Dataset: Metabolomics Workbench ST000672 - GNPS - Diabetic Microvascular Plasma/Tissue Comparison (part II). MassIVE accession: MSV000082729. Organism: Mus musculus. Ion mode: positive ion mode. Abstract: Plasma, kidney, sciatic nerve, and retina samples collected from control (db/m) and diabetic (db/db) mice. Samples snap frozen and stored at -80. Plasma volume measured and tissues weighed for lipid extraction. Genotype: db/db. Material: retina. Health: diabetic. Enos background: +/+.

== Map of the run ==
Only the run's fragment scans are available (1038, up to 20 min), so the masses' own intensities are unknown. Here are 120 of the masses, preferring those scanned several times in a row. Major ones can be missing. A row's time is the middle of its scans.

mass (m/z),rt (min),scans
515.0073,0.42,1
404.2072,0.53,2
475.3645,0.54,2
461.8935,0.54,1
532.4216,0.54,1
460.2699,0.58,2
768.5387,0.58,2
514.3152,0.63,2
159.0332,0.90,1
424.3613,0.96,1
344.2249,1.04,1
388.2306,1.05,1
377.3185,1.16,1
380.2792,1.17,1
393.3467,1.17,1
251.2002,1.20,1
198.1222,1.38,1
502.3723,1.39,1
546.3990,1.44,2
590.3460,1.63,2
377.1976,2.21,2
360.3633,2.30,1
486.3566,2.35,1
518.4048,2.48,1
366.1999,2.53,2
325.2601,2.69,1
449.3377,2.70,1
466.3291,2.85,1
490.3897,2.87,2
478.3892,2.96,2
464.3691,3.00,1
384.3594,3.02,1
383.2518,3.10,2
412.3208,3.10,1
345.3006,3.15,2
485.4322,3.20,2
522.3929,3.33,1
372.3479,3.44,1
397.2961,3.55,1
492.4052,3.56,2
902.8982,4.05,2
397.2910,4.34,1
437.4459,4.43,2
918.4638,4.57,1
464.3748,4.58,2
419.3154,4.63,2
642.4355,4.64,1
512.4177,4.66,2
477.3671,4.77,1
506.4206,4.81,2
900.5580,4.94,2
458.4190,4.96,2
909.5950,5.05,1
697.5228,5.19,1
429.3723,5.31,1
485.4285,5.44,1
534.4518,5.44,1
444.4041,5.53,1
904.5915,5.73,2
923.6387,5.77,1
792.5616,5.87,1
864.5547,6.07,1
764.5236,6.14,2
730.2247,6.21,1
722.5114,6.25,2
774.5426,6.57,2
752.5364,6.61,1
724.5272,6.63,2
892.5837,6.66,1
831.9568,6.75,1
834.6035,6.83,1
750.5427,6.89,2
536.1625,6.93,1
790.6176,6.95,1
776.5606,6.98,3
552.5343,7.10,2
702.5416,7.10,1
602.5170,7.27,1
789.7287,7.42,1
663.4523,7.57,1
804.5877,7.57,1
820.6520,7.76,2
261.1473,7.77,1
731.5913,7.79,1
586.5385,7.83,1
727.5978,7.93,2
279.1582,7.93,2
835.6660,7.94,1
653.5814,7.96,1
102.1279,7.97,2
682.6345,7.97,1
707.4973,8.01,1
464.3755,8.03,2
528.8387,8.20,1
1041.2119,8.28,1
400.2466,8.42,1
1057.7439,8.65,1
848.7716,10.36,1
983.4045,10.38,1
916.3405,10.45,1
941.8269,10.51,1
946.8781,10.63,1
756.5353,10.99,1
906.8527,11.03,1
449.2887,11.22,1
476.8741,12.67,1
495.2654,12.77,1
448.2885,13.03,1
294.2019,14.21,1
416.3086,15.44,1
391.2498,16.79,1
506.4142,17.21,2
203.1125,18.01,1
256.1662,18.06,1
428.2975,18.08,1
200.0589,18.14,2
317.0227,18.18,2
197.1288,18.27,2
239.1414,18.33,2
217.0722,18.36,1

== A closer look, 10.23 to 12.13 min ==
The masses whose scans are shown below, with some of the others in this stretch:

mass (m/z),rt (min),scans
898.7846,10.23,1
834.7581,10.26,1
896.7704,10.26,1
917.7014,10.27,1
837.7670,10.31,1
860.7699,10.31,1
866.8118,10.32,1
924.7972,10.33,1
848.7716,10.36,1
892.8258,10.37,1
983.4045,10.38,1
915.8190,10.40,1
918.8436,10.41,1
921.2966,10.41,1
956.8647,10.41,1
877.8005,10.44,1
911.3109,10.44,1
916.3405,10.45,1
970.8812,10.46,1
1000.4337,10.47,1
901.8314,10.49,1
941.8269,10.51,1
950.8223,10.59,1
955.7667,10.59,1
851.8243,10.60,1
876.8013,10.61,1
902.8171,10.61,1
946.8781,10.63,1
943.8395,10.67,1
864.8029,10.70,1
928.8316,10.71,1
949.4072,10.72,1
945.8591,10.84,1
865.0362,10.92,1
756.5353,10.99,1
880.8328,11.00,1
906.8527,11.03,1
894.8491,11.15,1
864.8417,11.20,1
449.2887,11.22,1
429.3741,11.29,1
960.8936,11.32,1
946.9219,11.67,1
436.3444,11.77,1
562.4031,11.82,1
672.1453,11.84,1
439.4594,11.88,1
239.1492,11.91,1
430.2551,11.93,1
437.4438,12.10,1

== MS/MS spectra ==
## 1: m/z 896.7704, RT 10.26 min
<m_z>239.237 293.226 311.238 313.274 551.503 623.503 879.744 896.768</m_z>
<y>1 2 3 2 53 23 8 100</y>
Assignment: triacylglycerol; TG 54:6; C57H98O6; [M+NH4]+.
Annotated peaks: 311.238: C22H31O+; 313.274: C19H37O3+; 551.503: C35H67O4+; 623.503: C41H67O4+; 879.744: C57H99O6+; 896.768: C57H102NO6+ precursor

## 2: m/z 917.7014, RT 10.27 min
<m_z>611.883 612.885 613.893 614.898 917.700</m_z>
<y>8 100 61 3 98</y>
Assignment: Appears at about the same time as scan 1, and together they fit one molecule, C57H98O6, as [M+NH4]+ there and [M+K]+ here. So this ion is probably C57H98KO6+.

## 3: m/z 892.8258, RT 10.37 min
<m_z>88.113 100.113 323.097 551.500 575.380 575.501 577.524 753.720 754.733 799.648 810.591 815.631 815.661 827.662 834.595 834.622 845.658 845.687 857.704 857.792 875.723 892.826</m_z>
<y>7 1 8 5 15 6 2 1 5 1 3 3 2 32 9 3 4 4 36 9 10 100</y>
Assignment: Best ion formula, uncertain: C56H110NO6+. A better scan would help confirm this.

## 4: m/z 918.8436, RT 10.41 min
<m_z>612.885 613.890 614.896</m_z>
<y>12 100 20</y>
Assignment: Best ion formula, uncertain: C58H110NO6+. The selected precursor is its M+2 isotope peak.

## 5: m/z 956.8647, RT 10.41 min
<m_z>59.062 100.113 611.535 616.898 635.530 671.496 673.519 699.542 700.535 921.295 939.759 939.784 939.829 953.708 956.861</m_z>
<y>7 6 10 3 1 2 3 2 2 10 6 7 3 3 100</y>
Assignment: Best ion formula, uncertain: C61H114NO6+.

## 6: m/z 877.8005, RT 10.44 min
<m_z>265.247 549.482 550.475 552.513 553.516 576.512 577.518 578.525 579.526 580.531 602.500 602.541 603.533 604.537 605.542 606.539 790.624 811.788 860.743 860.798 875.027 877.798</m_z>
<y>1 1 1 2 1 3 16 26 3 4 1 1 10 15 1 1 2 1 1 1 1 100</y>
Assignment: Formula only (level 4): C54H101NO6, [M+NH4]+.
Annotated peaks: 811.788: C50H103N2O5+; 877.798: C54H105N2O6+ precursor

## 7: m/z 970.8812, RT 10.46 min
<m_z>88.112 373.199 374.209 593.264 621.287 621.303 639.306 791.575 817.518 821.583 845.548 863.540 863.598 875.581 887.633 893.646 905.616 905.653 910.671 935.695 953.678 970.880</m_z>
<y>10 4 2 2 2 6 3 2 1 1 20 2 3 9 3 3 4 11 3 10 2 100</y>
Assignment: Best ion formula, uncertain: C62H116NO6+.

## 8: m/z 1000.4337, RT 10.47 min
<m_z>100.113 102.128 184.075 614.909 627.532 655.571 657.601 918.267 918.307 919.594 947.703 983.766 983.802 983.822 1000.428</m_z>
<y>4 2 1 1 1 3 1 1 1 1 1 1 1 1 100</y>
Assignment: Small ions: 102.128 C6H16N+, 100.113 C6H14N+.

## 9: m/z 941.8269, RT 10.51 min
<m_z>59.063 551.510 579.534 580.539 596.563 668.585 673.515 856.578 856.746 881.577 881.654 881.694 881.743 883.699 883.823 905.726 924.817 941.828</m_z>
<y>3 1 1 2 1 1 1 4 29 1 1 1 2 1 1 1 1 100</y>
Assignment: Best ion formula, uncertain: C59H109N2O6+. This ion alone may not settle the call. (p = 0.87).
Annotated peaks: 579.534: C37H71O4+; 856.746: C54H98NO6+; 941.828: C59H109N2O6+ precursor

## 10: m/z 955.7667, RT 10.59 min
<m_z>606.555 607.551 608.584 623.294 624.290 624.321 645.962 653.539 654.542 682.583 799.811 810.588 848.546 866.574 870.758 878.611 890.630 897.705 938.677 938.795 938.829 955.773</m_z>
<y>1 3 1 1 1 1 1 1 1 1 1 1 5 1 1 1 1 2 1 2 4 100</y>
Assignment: Best ion formula, uncertain: C61H104NaO6+. This ion alone may not settle the call.

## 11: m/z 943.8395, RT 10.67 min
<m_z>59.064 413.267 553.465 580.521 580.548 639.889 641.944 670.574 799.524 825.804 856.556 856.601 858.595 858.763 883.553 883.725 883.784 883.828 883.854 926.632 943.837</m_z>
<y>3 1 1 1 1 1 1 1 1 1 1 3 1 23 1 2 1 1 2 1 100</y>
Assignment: Best ion formula, uncertain: C59H111N2O6+. This ion alone may not settle the call. (p = 0.76).
Annotated peaks: 670.574: C43H76NO4+; 943.837: C59H111N2O6+ precursor

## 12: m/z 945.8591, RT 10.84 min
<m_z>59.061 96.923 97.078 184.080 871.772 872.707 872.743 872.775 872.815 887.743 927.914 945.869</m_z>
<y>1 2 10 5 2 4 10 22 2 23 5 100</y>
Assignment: Ion formula C59H113N2O6+; adduct and structure open. This ion alone may not settle the call.

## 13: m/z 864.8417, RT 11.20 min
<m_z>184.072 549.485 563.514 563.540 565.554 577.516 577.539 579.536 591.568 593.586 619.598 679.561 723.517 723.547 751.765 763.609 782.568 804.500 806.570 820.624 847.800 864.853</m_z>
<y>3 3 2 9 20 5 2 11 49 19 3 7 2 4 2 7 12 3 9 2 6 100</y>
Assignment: Best ion formula, uncertain: C55H110NO5+.
Annotated peaks: 563.540: C37H71O3+; 565.554: C37H73O3+; 579.536: C37H71O4+; 591.568: C39H75O3+; 593.586: C39H77O3+; 619.598: C41H79O3+; 751.765: C53H99O+

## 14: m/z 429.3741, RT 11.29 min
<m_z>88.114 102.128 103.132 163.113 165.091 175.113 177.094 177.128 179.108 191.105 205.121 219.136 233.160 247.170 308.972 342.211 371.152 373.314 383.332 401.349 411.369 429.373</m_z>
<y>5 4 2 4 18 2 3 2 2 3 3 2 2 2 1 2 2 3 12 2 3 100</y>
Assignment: Best ion formula, uncertain: C29H49O2+. (p = 0.78).
Annotated peaks: 163.113: C11H15O+; 165.091: C10H13O2+; 175.113: C12H15O+; 177.128: C12H17O+; 179.108: C11H15O2+; 205.121: C13H17O2+; 219.136: C14H19O2+; 247.170: C16H23O2+; 373.314: C25H41O2+; 383.332: C27H43O+; 429.373: C29H49O2+ precursor

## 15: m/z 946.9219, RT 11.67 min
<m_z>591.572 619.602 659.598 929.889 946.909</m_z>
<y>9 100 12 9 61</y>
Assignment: Likely formula C61H116O5 ([M+NH4]+, ion C61H120NO5+). (p = 1.00). Likely class: Glycerolipids.
Annotated peaks: 591.572: C39H75O3+; 619.602: C41H79O3+; 929.889: C61H117O5+; 946.909: C61H120NO5+ precursor

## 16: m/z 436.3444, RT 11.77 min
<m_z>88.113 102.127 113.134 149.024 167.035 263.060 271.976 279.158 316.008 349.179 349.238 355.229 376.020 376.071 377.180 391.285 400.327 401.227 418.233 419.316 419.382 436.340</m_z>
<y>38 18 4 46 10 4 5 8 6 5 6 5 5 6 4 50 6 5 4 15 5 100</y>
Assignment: Best ion formula, uncertain: C26H46NO4+. A better scan would help confirm this. (p = 0.79).
Annotated peaks: 88.113: C5H14N+; 102.127: C6H16N+; 113.134: C8H17+; 149.024: C8H5O3+; 167.035: C8H7O4+; 279.158: C16H23O4+; 349.238: C21H33O4+; 391.285: C24H39O4+; 419.316: C26H43O4+; 436.340: C26H46NO4+ precursor
Ranked candidates for C26H42O4 [M+NH4]+: Diisononyl phthalate, CC(C)CCCCCCOC(=O)c1ccccc1C(=O)OCCCCCCC(C)C, p=0.20; Octyl decyl phthalate, CCCCCCCCCCOC(=O)c1ccccc1C(=O)OCCCCCCCC, p=0.04; Dinonyl phthalate, CCCCCCCCCOC(=O)c1ccccc1C(=O)OCCCCCCCCC, p=0.03; 2-octadecoxycarbonylbenzoic acid, CCCCCCCCCCCCCCCCCCOC(=O)c1ccccc1C(=O)O, p=0.03; other, p=0.70

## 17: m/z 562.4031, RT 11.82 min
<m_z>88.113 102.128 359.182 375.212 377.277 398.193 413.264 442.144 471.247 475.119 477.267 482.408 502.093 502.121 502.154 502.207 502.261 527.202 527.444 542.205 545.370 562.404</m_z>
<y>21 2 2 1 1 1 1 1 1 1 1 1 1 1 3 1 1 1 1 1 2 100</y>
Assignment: Small ions: 102.128 C6H16N+, 88.113 C5H14N+.

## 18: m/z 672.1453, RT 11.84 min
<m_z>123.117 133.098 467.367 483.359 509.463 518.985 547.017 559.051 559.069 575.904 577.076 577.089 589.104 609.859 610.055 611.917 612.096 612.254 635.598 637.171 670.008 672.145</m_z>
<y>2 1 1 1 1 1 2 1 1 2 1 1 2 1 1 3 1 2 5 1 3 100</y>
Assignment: Small ions: 123.117 C9H15+.

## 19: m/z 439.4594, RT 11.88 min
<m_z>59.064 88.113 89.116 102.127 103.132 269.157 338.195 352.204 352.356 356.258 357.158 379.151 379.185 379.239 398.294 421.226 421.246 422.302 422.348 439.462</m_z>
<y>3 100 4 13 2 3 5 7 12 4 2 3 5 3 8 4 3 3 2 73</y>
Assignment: Small ions: 102.127 C6H16N+, 88.113 C5H14N+. Formula candidates: C28H59N2O+, score 0.09.

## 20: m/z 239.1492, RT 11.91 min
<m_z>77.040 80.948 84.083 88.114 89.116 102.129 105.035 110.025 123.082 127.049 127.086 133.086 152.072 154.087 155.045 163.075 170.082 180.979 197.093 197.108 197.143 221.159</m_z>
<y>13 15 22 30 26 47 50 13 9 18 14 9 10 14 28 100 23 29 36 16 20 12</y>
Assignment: Small ions: 123.082 C8H11O+, 102.129 C6H16N+, 88.114 C5H14N+. Formula candidates: C11H19N4O2+, score 0.09.

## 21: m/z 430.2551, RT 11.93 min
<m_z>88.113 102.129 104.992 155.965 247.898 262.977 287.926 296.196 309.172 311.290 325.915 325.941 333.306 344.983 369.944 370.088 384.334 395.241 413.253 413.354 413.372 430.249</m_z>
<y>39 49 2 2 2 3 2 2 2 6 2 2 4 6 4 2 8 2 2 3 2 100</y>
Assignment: Small ions: 102.129 C6H16N+, 88.113 C5H14N+.

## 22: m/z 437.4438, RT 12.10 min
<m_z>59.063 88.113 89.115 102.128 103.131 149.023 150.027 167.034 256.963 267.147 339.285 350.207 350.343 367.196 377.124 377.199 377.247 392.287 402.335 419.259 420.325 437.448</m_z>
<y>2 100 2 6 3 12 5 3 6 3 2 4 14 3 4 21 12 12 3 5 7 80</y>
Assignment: Small ions: 102.128 C6H16N+, 88.113 C5H14N+. Formula candidates: C28H57N2O+, score 0.08.

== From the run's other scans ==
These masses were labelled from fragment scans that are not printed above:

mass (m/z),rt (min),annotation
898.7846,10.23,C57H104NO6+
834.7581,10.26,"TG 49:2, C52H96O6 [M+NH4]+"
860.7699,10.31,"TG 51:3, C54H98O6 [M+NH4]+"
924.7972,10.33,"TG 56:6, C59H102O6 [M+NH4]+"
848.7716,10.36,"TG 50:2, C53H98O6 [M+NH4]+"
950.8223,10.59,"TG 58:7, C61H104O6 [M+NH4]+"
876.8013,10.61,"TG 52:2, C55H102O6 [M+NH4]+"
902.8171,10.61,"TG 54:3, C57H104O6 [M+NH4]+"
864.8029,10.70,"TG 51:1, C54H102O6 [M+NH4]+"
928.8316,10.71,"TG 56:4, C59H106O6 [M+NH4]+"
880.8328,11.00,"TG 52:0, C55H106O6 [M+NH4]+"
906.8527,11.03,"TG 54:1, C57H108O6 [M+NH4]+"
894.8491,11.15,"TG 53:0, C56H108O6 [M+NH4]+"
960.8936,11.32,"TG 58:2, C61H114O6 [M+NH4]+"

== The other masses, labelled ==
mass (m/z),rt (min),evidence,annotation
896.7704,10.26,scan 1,"TG 54:6, C57H98O6 [M+NH4]+"
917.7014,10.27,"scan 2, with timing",probably [M+K]+ of the molecule that gives 896.7704 (TG 54:6)
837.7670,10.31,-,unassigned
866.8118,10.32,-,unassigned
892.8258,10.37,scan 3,tentatively C56H110NO6+
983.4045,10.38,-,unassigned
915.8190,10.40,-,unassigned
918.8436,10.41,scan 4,perhaps an isotope peak of C58H110NO6+
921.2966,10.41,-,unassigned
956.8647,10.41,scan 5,tentatively C61H114NO6+
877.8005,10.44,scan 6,probably C54H101NO6 [M+NH4]+
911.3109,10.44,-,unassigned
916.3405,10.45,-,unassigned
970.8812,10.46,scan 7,tentatively C62H116NO6+
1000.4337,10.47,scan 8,unassigned
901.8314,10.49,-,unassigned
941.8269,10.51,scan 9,tentatively C59H109N2O6+
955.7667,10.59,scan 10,tentatively C61H104NaO6+
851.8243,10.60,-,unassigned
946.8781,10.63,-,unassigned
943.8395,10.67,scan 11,tentatively C59H111N2O6+
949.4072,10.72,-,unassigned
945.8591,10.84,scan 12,probably C59H113N2O6+
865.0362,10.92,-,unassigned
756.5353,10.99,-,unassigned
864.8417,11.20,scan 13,tentatively C55H110NO5+
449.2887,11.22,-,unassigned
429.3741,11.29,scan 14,tentatively C29H49O2+
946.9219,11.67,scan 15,probably C61H116O5 [M+NH4]+
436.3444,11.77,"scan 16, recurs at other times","tentatively C26H46NO4+ (perhaps background, or a peak's tail)"
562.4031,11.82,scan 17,unassigned
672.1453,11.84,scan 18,unassigned
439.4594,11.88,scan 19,unassigned
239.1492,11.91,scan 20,unassigned
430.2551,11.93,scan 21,unassigned
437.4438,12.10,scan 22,unassigned

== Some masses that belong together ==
- At 10.26 min, 2 masses probably come from one molecule, TG 54:6 (C57H98O6): 896.7704 [M+NH4]+ and 917.7014 [M+K]+.